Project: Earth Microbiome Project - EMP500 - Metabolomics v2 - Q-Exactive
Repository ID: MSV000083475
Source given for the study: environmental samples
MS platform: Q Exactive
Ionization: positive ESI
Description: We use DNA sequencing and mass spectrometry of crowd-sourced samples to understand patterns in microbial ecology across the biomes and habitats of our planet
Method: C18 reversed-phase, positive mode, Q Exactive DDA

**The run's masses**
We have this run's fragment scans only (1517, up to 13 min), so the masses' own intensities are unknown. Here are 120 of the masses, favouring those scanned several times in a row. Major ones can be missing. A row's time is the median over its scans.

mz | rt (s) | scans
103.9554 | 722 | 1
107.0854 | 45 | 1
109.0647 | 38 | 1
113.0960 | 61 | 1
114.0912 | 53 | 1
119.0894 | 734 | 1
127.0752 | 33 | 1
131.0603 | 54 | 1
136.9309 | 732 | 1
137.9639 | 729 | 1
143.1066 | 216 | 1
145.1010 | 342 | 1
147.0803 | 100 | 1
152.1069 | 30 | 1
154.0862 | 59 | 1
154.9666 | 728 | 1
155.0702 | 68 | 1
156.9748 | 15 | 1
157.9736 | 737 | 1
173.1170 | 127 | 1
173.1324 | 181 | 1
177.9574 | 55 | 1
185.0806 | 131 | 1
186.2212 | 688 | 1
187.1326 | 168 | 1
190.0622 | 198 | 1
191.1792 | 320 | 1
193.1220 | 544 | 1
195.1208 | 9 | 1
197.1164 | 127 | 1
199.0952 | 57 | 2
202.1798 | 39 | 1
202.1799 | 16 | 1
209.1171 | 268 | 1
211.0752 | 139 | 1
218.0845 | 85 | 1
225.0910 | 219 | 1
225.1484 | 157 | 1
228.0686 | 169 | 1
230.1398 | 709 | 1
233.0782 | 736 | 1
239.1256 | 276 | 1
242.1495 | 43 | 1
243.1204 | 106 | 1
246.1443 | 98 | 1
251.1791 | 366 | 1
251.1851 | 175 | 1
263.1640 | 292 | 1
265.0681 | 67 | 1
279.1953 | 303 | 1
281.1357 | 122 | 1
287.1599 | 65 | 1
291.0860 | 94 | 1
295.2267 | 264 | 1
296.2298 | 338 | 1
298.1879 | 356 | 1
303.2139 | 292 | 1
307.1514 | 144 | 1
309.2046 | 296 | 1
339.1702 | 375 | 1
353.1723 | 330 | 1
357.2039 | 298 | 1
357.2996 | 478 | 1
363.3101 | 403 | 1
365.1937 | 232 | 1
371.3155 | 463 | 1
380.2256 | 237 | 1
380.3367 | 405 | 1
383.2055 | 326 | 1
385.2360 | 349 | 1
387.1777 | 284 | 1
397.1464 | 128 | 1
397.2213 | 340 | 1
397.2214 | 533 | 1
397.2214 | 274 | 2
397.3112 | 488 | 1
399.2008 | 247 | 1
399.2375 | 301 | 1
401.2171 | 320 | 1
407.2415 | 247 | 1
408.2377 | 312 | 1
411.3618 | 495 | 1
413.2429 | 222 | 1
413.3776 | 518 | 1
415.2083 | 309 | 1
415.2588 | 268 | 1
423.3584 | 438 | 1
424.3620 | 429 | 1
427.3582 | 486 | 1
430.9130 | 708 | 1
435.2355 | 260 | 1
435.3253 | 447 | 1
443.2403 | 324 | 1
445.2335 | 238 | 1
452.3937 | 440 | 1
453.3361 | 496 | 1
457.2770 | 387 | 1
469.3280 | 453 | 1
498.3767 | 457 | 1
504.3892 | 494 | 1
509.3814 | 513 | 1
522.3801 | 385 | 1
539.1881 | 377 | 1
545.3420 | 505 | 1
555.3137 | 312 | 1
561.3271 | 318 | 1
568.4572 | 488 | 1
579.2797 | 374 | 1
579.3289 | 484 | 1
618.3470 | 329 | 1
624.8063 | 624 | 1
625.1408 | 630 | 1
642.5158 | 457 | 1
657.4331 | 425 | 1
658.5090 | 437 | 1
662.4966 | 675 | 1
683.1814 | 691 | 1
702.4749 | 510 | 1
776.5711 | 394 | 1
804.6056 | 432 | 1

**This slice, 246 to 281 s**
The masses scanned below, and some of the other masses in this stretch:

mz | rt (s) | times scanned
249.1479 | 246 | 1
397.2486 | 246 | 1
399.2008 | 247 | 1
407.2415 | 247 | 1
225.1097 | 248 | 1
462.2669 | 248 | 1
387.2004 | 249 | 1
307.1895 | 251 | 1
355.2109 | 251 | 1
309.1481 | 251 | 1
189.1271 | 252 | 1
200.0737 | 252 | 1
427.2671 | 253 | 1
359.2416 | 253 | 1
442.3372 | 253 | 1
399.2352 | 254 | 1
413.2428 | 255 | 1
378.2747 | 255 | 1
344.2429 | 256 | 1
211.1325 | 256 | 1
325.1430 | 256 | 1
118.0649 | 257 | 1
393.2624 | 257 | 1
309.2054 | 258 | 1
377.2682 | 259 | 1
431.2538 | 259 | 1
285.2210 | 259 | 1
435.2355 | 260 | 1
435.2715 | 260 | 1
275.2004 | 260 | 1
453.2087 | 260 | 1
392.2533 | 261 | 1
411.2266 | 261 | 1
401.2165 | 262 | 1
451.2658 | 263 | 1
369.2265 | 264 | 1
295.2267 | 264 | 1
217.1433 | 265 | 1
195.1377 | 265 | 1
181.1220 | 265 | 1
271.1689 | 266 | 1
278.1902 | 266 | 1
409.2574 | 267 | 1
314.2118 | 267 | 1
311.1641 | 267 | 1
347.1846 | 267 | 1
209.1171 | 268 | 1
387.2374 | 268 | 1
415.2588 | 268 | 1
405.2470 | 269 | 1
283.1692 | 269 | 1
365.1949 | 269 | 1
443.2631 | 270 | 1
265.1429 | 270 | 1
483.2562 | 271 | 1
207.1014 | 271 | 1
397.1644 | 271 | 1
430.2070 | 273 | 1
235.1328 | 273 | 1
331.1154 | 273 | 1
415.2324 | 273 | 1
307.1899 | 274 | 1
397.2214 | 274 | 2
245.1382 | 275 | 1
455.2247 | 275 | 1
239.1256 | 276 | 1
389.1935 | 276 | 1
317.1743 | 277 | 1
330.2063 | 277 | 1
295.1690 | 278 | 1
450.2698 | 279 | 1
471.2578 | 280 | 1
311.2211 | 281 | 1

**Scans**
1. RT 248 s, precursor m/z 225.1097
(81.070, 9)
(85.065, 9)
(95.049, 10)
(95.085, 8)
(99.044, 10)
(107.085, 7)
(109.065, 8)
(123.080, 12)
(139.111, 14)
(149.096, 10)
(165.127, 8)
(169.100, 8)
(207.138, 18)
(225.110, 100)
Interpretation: C10H18NaO4+; most likely C10H18O4 as [M+Na]+. No structure assigned. A better scan would help confirm this. Confidence 0.75.
Fragment ions:
225.110 precursor
149.096 C10H13O+
139.111 C9H15O+ (CH3NaO3 lost)
123.080 C8H11O+
109.065 C7H9O+
107.085 C8H11+
99.044 C5H7O2+ (C5H11NaO2 lost)
95.085 C7H11+ (C3H7NaO4 lost)
95.049 C6H7O+
85.065 C5H9O+ (C5H9NaO3 lost)
81.070 C6H9+ (C4H9NaO4 lost)

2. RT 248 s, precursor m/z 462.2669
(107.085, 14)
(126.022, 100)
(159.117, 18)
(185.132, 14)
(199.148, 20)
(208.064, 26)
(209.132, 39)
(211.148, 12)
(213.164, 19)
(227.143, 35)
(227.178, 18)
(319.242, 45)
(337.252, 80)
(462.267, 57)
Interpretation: Ion formula probably C26H40NO4S+. Confidence 0.64.
Fragment ions:
462.267 precursor
337.252 C24H33O+ (C2H7NO3S lost)
319.242 C24H31+
227.178 C17H23+
227.143 C16H19O+
213.164 C16H21+
211.148 C16H19+
209.132 C16H17+
208.064 C7H14NO4S+
199.148 C15H19+
185.132 C14H17+
159.117 C12H15+
126.022 C2H8NO3S+
107.085 C8H11+

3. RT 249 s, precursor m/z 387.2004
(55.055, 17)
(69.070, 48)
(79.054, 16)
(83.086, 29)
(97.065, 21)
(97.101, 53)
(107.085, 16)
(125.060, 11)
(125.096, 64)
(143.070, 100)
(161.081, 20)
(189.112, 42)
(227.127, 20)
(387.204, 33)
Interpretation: The ion is C19H31O8+. Confidence 0.96.
Fragment ions:
387.204 precursor
227.127 C12H19O4+ (C7H12O4 lost)
189.112 C9H17O4+ (C10H14O4 lost)
161.081 C7H13O4+
143.070 C7H11O3+
125.096 C8H13O+
125.060 C7H9O2+
107.085 C8H11+
97.101 C7H13+
97.065 C6H9O+
83.086 C6H11+
79.054 C6H7+
69.070 C5H9+
55.055 C4H7+

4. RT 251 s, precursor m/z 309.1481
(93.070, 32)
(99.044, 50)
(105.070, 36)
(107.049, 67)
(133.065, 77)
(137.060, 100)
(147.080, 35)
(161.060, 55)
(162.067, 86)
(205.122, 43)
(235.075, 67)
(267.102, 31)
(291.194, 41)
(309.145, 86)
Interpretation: The ion is C20H21O3+. Confidence 0.98.
Fragment ions:
309.145 precursor
267.102 C17H15O3+ (C3H6 lost)
235.075 C16H11O2+ (C4H10O lost)
205.122 C13H17O2+ (C7H4O lost)
162.067 C10H10O2+•
161.060 C10H9O2+ (C10H12O lost)
147.080 C10H11O+ (C10H10O2 lost)
137.060 C8H9O2+ (C12H12O lost)
133.065 C9H9O+ (C11H12O2 lost)
107.049 C7H7O+
105.070 C8H9+
99.044 C5H7O2+
93.070 C7H9+

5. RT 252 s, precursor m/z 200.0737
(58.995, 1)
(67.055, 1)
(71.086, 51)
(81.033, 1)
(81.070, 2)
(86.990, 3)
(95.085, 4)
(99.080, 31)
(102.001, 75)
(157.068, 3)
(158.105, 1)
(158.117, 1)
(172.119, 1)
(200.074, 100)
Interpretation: C9H14NO2S+; most likely C9H13NO2S as [M+H]+. No structure assigned. Confidence 0.95.
Fragment ions:
200.074 precursor
102.001 C3H4NOS+ (C6H10O lost)
99.080 C6H11O+ (C3H3NOS lost)
95.085 C7H11+ (C2H3NO2S lost)
71.086 C5H11+ (C4H3NO2S lost)

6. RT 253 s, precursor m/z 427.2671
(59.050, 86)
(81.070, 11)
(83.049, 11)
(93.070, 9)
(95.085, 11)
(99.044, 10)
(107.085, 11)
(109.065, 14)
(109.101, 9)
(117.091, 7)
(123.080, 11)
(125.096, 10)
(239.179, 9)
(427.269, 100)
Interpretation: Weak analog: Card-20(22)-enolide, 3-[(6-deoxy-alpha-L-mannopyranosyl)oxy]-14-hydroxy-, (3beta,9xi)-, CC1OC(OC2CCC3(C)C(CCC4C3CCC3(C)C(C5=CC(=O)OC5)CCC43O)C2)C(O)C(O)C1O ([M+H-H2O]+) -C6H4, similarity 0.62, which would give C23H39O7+. By mass alone: 125.096 C8H13O+, 123.080 C8H11O+, 117.091 C6H13O2+, 109.101 C8H13+, 109.065 C7H9O+, 107.085 C8H11+, 99.044 C5H7O2+, 95.085 C7H11+, 93.070 C7H9+, 83.049 C5H7O+, 81.070 C6H9+, 59.050 C3H7O+.

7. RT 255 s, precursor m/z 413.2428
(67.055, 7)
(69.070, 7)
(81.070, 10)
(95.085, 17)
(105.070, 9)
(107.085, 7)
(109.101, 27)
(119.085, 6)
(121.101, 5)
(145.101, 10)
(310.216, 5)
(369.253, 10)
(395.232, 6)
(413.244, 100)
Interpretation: Ion formula probably C24H33N2O4+. Confidence 0.53.
Fragment ions:
413.244 precursor
395.232 C24H31N2O3+ (H2O lost)
369.253 C23H33N2O2+ (CO2 lost)
310.216 C21H28NO+ (C3H5NO3 lost)
145.101 C11H13+
121.101 C9H13+
119.085 C9H11+
109.101 C8H13+
107.085 C8H11+
105.070 C8H9+
95.085 C7H11+
81.070 C6H9+
69.070 C5H9+
67.055 C5H7+

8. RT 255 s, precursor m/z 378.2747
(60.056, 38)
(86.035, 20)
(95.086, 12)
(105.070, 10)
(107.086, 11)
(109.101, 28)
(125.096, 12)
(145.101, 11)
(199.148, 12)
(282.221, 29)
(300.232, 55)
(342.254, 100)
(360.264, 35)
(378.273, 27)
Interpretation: C21H36N3O3+; most likely C21H35N3O3 as [M+H]+. No structure assigned. Confidence 0.85.
Fragment ions:
378.273 precursor
360.264 C21H34N3O2+ (H2O lost)
342.254 C21H32N3O+ (2 H2O lost)
300.232 C20H30NO+ (CH6N2O2 lost)
282.221 C20H28N+
199.148 C15H19+ (C6H17N3O3 lost)
145.101 C11H13+
125.096 C8H13O+
109.101 C8H13+
107.086 C8H11+
105.070 C8H9+
95.086 C7H11+

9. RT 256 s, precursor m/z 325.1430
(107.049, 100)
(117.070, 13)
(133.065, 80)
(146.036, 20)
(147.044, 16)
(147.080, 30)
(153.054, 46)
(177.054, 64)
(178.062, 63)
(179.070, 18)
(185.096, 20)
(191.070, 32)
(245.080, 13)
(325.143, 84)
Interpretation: The ion is C20H21O4+. Confidence 0.99.
Fragment ions:
325.143 precursor
245.080 C14H13O4+ (C6H8 lost)
191.070 C11H11O3+ (C9H10O lost)
185.096 C13H13O+ (C7H8O3 lost)
179.070 C10H11O3+ (C10H10O lost)
178.062 C10H10O3+•
177.054 C10H9O3+ (C10H12O lost)
153.054 C8H9O3+ (C12H12O lost)
147.080 C10H11O+ (C10H10O3 lost)
147.044 C9H7O2+ (C11H14O2 lost)
146.036 C9H6O2+•
133.065 C9H9O+ (C11H12O3 lost)
117.070 C9H9+
107.049 C7H7O+

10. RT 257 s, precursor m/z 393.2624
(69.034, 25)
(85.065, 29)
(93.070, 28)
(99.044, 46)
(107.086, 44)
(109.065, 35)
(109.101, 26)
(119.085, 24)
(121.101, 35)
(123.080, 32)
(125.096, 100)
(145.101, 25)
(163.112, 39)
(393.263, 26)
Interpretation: The ion is C23H37O5+. Another ion of the same compound would help confirm this. Confidence 0.95.
Fragment ions:
393.263 precursor
163.112 C11H15O+
145.101 C11H13+
125.096 C8H13O+
123.080 C8H11O+
121.101 C9H13+
119.085 C9H11+
109.101 C8H13+
109.065 C7H9O+
107.086 C8H11+
99.044 C5H7O2+
93.070 C7H9+
85.065 C5H9O+
69.034 C4H5O+

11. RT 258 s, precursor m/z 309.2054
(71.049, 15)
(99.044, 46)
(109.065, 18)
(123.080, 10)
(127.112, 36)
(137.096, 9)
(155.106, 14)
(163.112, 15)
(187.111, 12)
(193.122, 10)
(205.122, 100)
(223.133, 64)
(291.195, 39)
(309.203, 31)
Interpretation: The ion is C18H29O4+. Confidence 0.99.
Fragment ions:
309.203 precursor
291.195 C18H27O3+ (H2O lost)
223.133 C13H19O3+ (C5H10O lost)
205.122 C13H17O2+ (C5H12O2 lost)
193.122 C12H17O2+ (C6H12O2 lost)
163.112 C11H15O+ (C7H14O3 lost)
155.106 C9H15O2+ (C9H14O2 lost)
137.096 C9H13O+ (C9H16O3 lost)
127.112 C8H15O+ (C10H14O3 lost)
123.080 C8H11O+ (C10H18O3 lost)
109.065 C7H9O+
99.044 C5H7O2+
71.049 C4H7O+

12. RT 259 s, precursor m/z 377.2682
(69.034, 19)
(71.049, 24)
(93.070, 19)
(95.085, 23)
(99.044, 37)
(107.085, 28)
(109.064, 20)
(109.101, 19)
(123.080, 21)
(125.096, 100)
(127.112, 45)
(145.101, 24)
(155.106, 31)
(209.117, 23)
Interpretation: Ion formula probably C23H37O4+. Another ion of the same compound would help confirm this. Confidence 0.90.
Fragment ions:
209.117 C12H17O3+ (C11H20O lost)
155.106 C9H15O2+
145.101 C11H13+
127.112 C8H15O+
125.096 C8H13O+
123.080 C8H11O+
109.101 C8H13+
109.064 C7H9O+
107.085 C8H11+
99.044 C5H7O2+
95.085 C7H11+
93.070 C7H9+
71.049 C4H7O+
69.034 C4H5O+

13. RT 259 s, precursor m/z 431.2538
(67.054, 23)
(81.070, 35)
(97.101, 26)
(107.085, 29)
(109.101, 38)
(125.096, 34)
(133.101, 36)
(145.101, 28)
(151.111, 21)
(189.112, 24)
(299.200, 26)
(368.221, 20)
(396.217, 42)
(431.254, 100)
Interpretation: Formula only (level 4): C24H34N2O5, [M+H]+.
Fragment ions:
431.254 precursor
396.217 C24H30NO4+ (H2O + NH3 lost)
368.221 C23H30NO3+ (CH5NO2 lost)
299.200 C20H27O2+ (C4H8N2O3 lost)
189.112 C9H17O4+
151.111 C10H15O+
145.101 C11H13+
133.101 C10H13+
125.096 C8H13O+
109.101 C8H13+
107.085 C8H11+
97.101 C7H13+
81.070 C6H9+
67.054 C5H7+

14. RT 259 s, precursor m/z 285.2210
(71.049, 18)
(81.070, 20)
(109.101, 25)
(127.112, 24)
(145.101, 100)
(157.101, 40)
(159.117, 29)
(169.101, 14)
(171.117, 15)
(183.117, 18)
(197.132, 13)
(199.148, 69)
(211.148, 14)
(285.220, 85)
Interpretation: The ion is C20H29O+. Confidence 1.00.
Fragment ions:
285.220 precursor
211.148 C16H19+ (C4H10O lost)
199.148 C15H19+ (C5H10O lost)
197.132 C15H17+ (C5H12O lost)
183.117 C14H15+ (C6H14O lost)
171.117 C13H15+ (C7H14O lost)
169.101 C13H13+ (C7H16O lost)
159.117 C12H15+ (C8H14O lost)
157.101 C12H13+ (C8H16O lost)
145.101 C11H13+ (C9H16O lost)
127.112 C8H15O+ (C12H14 lost)
109.101 C8H13+ (C12H16O lost)
81.070 C6H9+
71.049 C4H7O+

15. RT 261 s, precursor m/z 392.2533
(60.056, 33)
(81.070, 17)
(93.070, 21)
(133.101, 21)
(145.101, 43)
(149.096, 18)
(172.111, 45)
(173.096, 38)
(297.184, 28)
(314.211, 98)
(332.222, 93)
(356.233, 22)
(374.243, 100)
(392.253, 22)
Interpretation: C21H34N3O4+; most likely C21H33N3O4 as [M+H]+. No structure assigned. Confidence 0.80.
Fragment ions:
392.253 precursor
374.243 C21H32N3O3+ (H2O lost)
356.233 C21H30N3O2+ (2 H2O lost)
332.222 C20H30NO3+ (CH4N2O lost)
314.211 C20H28NO2+ (CH6N2O2 lost)
297.184 C20H25O2+
173.096 C12H13O+
172.111 C12H14N+
149.096 C10H13O+
145.101 C11H13+
133.101 C10H13+
93.070 C7H9+
81.070 C6H9+

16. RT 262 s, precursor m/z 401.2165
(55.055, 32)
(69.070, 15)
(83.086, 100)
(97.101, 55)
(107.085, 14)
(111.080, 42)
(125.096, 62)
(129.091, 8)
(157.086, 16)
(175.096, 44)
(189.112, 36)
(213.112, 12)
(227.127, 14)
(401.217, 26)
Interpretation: Ion formula probably C20H33O8+. Confidence 0.70.
Fragment ions:
401.217 precursor
227.127 C12H19O4+ (C8H14O4 lost)
213.112 C11H17O4+ (C9H16O4 lost)
189.112 C9H17O4+
175.096 C8H15O4+
157.086 C8H13O3+
129.091 C7H13O2+
125.096 C8H13O+
111.080 C7H11O+
107.085 C8H11+
97.101 C7H13+
83.086 C6H11+
69.070 C5H9+
55.055 C4H7+

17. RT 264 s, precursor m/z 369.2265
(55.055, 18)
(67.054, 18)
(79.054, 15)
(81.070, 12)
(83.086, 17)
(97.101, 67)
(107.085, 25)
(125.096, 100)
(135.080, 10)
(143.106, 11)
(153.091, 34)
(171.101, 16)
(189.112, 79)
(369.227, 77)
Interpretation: The ion is C20H33O6+. Confidence 0.98.
Fragment ions:
369.227 precursor
189.112 C9H17O4+ (C11H16O2 lost)
171.101 C9H15O3+ (C11H18O3 lost)
153.091 C9H13O2+
143.106 C8H15O2+
135.080 C9H11O+
125.096 C8H13O+
107.085 C8H11+
97.101 C7H13+
83.086 C6H11+
81.070 C6H9+
79.054 C6H7+
67.054 C5H7+
55.055 C4H7+

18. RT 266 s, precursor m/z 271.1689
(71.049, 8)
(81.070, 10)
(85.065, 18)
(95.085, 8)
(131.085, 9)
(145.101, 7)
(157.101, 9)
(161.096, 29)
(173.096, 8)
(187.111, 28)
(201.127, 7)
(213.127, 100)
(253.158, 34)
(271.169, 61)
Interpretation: The ion is C18H23O2+. Confidence 0.95.
Fragment ions:
271.169 precursor
253.158 C18H21O+ (H2O lost)
213.127 C15H17O+ (C3H6O lost)
201.127 C14H17O+ (C4H6O lost)
187.111 C13H15O+ (C5H8O lost)
173.096 C12H13O+ (C6H10O lost)
161.096 C11H13O+ (C7H10O lost)
157.101 C12H13+ (C6H10O2 lost)
145.101 C11H13+ (C7H10O2 lost)
131.085 C10H11+ (C8H12O2 lost)
95.085 C7H11+ (C11H12O2 lost)
85.065 C5H9O+ (C13H14O lost)
81.070 C6H9+ (C12H14O2 lost)
71.049 C4H7O+

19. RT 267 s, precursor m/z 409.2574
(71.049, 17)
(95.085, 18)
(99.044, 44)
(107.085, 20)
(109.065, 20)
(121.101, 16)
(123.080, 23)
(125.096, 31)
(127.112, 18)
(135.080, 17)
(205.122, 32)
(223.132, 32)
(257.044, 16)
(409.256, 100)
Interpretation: The ion is C23H37O6+. Another ion of the same compound would help confirm this. Confidence 0.91.
Fragment ions:
409.256 precursor
223.132 C13H19O3+ (C10H18O3 lost)
205.122 C13H17O2+
135.080 C9H11O+
127.112 C8H15O+
125.096 C8H13O+
123.080 C8H11O+
121.101 C9H13+
109.065 C7H9O+
107.085 C8H11+
99.044 C5H7O2+
95.085 C7H11+
71.049 C4H7O+

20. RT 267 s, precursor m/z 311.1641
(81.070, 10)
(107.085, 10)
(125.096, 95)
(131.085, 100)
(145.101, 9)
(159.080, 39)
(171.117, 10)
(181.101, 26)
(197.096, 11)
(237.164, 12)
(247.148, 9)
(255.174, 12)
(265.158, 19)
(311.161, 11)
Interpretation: The ion is C20H23O3+. Confidence 0.99.
Fragment ions:
311.161 precursor
265.158 C19H21O+ (CH2O2 lost)
255.174 C18H23O+ (C2O2 lost)
247.148 C19H19+ (CH2O2 + H2O lost)
237.164 C18H21+ (C2H2O3 lost)
197.096 C14H13O+ (C6H10O2 lost)
181.101 C14H13+ (C6H10O3 lost)
171.117 C13H15+ (C7H8O3 lost)
159.080 C11H11O+ (C9H12O2 lost)
145.101 C11H13+ (C9H10O3 lost)
131.085 C10H11+ (C10H12O3 lost)
125.096 C8H13O+ (C12H10O2 lost)
107.085 C8H11+
81.070 C6H9+

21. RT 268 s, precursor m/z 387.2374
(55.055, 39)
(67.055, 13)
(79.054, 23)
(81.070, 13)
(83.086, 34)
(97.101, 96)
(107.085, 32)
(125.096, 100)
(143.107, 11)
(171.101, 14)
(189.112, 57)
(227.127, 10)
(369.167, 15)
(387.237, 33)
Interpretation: The ion is C20H35O7+. Confidence 1.00.
Fragment ions:
387.237 precursor
227.127 C12H19O4+ (C8H16O3 lost)
189.112 C9H17O4+ (C11H18O3 lost)
171.101 C9H15O3+
143.107 C8H15O2+
125.096 C8H13O+
107.085 C8H11+
97.101 C7H13+
83.086 C6H11+
81.070 C6H9+
79.054 C6H7+
67.055 C5H7+
55.055 C4H7+

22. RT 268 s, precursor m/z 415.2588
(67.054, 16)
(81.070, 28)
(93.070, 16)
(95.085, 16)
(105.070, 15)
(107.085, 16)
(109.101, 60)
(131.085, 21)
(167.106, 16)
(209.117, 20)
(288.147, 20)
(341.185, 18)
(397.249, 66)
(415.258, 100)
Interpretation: Ion formula probably C24H35N2O4+. Confidence 0.88.
Fragment ions:
415.258 precursor
397.249 C24H33N2O3+ (H2O lost)
341.185 C20H25N2O3+ (C4H10O lost)
288.147 C16H20N2O3+•
209.117 C12H17O3+
167.106 C10H15O2+
131.085 C10H11+
109.101 C8H13+
107.085 C8H11+
105.070 C8H9+
95.085 C7H11+
93.070 C7H9+
81.070 C6H9+
67.054 C5H7+

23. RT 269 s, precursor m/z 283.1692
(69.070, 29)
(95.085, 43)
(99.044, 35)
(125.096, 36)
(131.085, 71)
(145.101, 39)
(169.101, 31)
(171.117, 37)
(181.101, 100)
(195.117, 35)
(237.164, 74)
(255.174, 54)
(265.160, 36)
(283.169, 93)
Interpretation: The ion is C19H23O2+. Confidence 1.00.
Fragment ions:
283.169 precursor
255.174 C18H23O+ (CO lost)
237.164 C18H21+ (CH2O2 lost)
195.117 C15H15+ (C4H8O2 lost)
181.101 C14H13+ (C5H10O2 lost)
171.117 C13H15+ (C6H8O2 lost)
169.101 C13H13+ (C6H10O2 lost)
145.101 C11H13+ (C8H10O2 lost)
131.085 C10H11+ (C9H12O2 lost)
125.096 C8H13O+ (C11H10O lost)
99.044 C5H7O2+ (C14H16 lost)
95.085 C7H11+ (C12H12O2 lost)
69.070 C5H9+

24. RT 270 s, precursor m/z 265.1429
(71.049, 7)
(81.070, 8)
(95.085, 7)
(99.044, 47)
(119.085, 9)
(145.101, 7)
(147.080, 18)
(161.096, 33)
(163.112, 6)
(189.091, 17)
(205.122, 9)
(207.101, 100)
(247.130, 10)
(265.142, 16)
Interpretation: The ion is C15H21O4+. Confidence 1.00.
Fragment ions:
265.142 precursor
207.101 C12H15O3+ (C3H6O lost)
205.122 C13H17O2+ (C2H4O2 lost)
189.091 C12H13O2+ (C3H8O2 lost)
163.112 C11H15O+ (C4H6O3 lost)
161.096 C11H13O+ (C4H8O3 lost)
147.080 C10H11O+ (C5H10O3 lost)
145.101 C11H13+ (C4H8O4 lost)
119.085 C9H11+ (C6H10O4 lost)
99.044 C5H7O2+ (C10H14O2 lost)
95.085 C7H11+ (C8H10O4 lost)
81.070 C6H9+ (C9H12O4 lost)
71.049 C4H7O+ (C11H14O3 lost)

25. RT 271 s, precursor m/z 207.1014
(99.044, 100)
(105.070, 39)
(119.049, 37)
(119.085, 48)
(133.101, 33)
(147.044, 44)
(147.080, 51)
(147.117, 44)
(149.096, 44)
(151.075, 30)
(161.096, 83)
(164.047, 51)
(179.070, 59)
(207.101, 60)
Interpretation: The ion is C12H15O3+. Confidence 1.00.
Fragment ions:
207.101 precursor
179.070 C10H11O3+ (C2H4 lost)
164.047 C9H8O3+•
161.096 C11H13O+ (CH2O2 lost)
151.075 C9H11O2+ (C3H4O lost)
149.096 C10H13O+ (C2H2O2 lost)
147.080 C10H11O+ (C2H4O2 lost)
147.044 C9H7O2+ (C3H8O lost)
133.101 C10H13+ (C2H2O3 lost)
119.085 C9H11+ (C3H4O3 lost)
119.049 C8H7O+ (C4H8O2 lost)
105.070 C8H9+ (C4H6O3 lost)
99.044 C5H7O2+ (C7H8O lost)

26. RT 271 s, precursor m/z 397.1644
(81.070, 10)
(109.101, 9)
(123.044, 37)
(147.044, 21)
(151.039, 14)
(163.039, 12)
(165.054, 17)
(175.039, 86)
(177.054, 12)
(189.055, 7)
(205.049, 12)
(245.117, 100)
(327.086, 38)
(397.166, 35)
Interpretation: Ion formula probably C23H25O6+. Confidence 0.68.
Fragment ions:
397.166 precursor
327.086 C18H15O6+ (C5H10 lost)
245.117 C15H17O3+ (C8H8O3 lost)
205.049 C11H9O4+ (C12H16O2 lost)
189.055 C11H9O3+
177.054 C10H9O3+
175.039 C10H7O3+
165.054 C9H9O3+
163.039 C9H7O3+
151.039 C8H7O3+
147.044 C9H7O2+
123.044 C7H7O2+
109.101 C8H13+
81.070 C6H9+

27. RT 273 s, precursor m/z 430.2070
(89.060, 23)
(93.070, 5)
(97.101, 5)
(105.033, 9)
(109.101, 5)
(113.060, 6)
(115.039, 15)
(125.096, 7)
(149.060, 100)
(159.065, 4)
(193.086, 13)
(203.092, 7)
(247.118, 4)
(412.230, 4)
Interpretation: C20H32NO9+; most likely C20H28O9 as [M+NH4]+. No structure assigned. Confidence 0.91. Likely class: Benzene and substituted derivatives.
Structure candidates for C20H28O9 [M+NH4]+, most likely first:
O=C(CCCC(=O)OCCOCCOC(=O)c1ccccc1)OCCOCCO (in silico) 13%
other 87%
Fragment ions:
247.118 C11H19O6+ (C9H13NO3 lost)
203.092 C9H15O5+
193.086 C11H13O3+
159.065 C7H11O4+
149.060 C9H9O2+
125.096 C8H13O+
115.039 C5H7O3+
113.060 C6H9O2+
109.101 C8H13+
105.033 C7H5O+
97.101 C7H13+
93.070 C7H9+
89.060 C4H9O2+

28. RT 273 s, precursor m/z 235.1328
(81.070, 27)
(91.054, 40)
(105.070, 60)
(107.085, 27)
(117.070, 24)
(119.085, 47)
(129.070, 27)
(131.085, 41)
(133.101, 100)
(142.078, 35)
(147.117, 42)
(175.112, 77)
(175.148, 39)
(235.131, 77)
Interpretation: Precursor loses C2H4O2 to 175.112. By mass alone: 147.117 C11H15+, 133.101 C10H13+, 131.085 C10H11+, 129.070 C10H9+, 119.085 C9H11+, 117.070 C9H9+, 107.085 C8H11+, 105.070 C8H9+, 91.054 C7H7+, 81.070 C6H9+. Possible markers: 91.054 (benzyl or tropylium).

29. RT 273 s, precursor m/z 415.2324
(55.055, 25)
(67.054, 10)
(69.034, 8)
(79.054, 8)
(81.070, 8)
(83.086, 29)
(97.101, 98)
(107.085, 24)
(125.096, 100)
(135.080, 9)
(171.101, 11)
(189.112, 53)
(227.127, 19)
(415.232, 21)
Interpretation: The ion is C21H35O8+. Confidence 0.94.
Fragment ions:
415.232 precursor
227.127 C12H19O4+ (C9H16O4 lost)
189.112 C9H17O4+
171.101 C9H15O3+
135.080 C9H11O+
125.096 C8H13O+
107.085 C8H11+
97.101 C7H13+
83.086 C6H11+
81.070 C6H9+
79.054 C6H7+
69.034 C4H5O+
67.054 C5H7+
55.055 C4H7+

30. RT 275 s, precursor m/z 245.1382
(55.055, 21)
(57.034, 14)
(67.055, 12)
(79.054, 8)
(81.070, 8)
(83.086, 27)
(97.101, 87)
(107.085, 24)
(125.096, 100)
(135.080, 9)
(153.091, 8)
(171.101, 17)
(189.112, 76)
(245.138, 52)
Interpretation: The ion is C12H21O5+. Confidence 1.00.
Fragment ions:
245.138 precursor
189.112 C9H17O4+ (C3H4O lost)
171.101 C9H15O3+ (C3H6O2 lost)
153.091 C9H13O2+ (C3H8O3 lost)
135.080 C9H11O+
125.096 C8H13O+ (C4H8O4 lost)
107.085 C8H11+ (C4H10O5 lost)
97.101 C7H13+ (C5H8O5 lost)
83.086 C6H11+ (C6H10O5 lost)
81.070 C6H9+ (C6H12O5 lost)
79.054 C6H7+ (C6H14O5 lost)
67.055 C5H7+ (C7H14O5 lost)
57.034 C3H5O+ (C9H16O4 lost)
55.055 C4H7+ (C8H14O5 lost)

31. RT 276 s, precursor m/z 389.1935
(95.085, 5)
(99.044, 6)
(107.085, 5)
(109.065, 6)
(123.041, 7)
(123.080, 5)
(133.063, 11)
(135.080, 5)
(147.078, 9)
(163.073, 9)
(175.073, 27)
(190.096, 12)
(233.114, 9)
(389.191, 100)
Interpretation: Ion formula probably C20H30NaO6+. Confidence 0.56.
Fragment ions:
389.191 precursor
233.114 C12H18NaO3+ (C8H12O3 lost)
175.073 C9H12NaO2+
163.073 C8H12NaO2+
147.078 C8H12NaO+
135.080 C9H11O+
133.063 C7H10NaO+
123.080 C8H11O+
123.041 C5H8NaO2+
109.065 C7H9O+
107.085 C8H11+
99.044 C5H7O2+
95.085 C7H11+

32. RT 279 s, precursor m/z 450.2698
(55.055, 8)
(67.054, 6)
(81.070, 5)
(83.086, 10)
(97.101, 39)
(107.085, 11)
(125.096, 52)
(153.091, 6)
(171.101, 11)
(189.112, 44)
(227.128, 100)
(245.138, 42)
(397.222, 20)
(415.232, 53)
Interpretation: Ion formula probably C21H40NO9+.
Fragment ions:
415.232 C21H35O8+ (H2O + NH3 lost)
397.222 C21H33O7+ (2 H2O + NH3 lost)
245.138 C12H21O5+
227.128 C12H19O4+
189.112 C9H17O4+
171.101 C9H15O3+
153.091 C9H13O2+
125.096 C8H13O+
107.085 C8H11+
97.101 C7H13+
83.086 C6H11+
81.070 C6H9+
67.054 C5H7+
55.055 C4H7+

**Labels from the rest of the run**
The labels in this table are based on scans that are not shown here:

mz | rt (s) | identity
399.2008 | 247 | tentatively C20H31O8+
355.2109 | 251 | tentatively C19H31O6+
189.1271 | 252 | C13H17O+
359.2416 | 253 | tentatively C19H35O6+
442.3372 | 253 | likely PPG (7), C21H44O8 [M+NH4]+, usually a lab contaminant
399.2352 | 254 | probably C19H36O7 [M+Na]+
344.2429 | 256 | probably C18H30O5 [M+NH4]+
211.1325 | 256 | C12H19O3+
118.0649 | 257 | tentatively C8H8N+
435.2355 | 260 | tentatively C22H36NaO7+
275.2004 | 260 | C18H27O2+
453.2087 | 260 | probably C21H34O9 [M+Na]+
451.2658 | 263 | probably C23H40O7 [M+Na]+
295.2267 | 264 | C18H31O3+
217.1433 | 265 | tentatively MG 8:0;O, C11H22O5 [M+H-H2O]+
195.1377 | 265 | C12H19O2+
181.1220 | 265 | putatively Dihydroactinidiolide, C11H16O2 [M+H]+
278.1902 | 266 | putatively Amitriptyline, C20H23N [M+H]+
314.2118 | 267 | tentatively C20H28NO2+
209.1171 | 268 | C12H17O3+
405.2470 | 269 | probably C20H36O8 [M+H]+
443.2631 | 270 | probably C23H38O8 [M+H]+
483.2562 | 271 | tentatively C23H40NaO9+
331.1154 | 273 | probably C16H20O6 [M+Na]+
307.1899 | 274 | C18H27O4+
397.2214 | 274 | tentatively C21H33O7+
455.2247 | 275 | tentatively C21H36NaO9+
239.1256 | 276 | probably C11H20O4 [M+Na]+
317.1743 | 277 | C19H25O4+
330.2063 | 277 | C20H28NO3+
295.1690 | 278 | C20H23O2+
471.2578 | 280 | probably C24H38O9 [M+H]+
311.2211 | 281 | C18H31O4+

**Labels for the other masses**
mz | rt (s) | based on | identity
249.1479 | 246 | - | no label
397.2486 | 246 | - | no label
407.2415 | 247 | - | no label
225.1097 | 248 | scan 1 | probably C10H18O4 [M+Na]+
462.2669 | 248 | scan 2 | tentatively C26H40NO4S+
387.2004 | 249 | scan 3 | C19H31O8+
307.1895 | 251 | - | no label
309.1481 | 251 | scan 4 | C20H21O3+
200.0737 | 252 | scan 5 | probably C9H13NO2S [M+H]+
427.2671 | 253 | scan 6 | no label
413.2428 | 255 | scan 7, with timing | probably [M+H-H2O]+ of the molecule that gives 431.2538 (C24H34N2O5)
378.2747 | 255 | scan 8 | probably C21H35N3O3 [M+H]+
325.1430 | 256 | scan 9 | C20H21O4+
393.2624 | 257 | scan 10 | probably C23H37O5+
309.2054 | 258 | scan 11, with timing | probably [M+H-H2O]+ of the molecule that gives 344.2429 (C18H30O5)
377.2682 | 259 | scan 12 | tentatively C23H37O4+
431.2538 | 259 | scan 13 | probably C24H34N2O5 [M+H]+
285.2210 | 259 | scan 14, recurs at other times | C20H29O+ (perhaps background, or a peak's tail)
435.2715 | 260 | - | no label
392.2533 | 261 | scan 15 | probably C21H33N3O4 [M+H]+
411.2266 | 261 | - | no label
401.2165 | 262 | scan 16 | tentatively C20H33O8+
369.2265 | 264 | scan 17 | C20H33O6+
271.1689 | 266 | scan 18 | C18H23O2+
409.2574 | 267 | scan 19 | probably C23H37O6+
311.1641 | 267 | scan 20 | C20H23O3+
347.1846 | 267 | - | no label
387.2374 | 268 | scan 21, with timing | probably [M+H-H2O]+ of the molecule that gives 405.2470 (C20H36O8)
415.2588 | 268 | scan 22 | tentatively C24H35N2O4+
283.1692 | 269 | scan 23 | C19H23O2+
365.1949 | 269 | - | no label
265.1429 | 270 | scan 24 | C15H21O4+
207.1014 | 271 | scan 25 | C12H15O3+
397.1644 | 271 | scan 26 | tentatively C23H25O6+
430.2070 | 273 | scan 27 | probably C20H28O9 [M+NH4]+
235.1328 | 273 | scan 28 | no label
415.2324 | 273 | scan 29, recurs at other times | C21H35O8+ (perhaps background, or a peak's tail)
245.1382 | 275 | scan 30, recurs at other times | C12H21O5+ (perhaps background, or a peak's tail)
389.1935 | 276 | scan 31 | tentatively C20H30NaO6+
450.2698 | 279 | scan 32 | tentatively C21H40NO9+

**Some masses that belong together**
- At 256 s, 2 masses probably come from one molecule, C18H30O5: 344.2429 [M+NH4]+ and 309.2054 [M+H-H2O]+.
- At 259 s, 2 masses probably come from one molecule, C24H34N2O5: 431.2538 [M+H]+ and 413.2428 [M+H-H2O]+.
- At 269 s, 2 masses probably come from one molecule, C20H36O8: 405.2470 [M+H]+ and 387.2374 [M+H-H2O]+.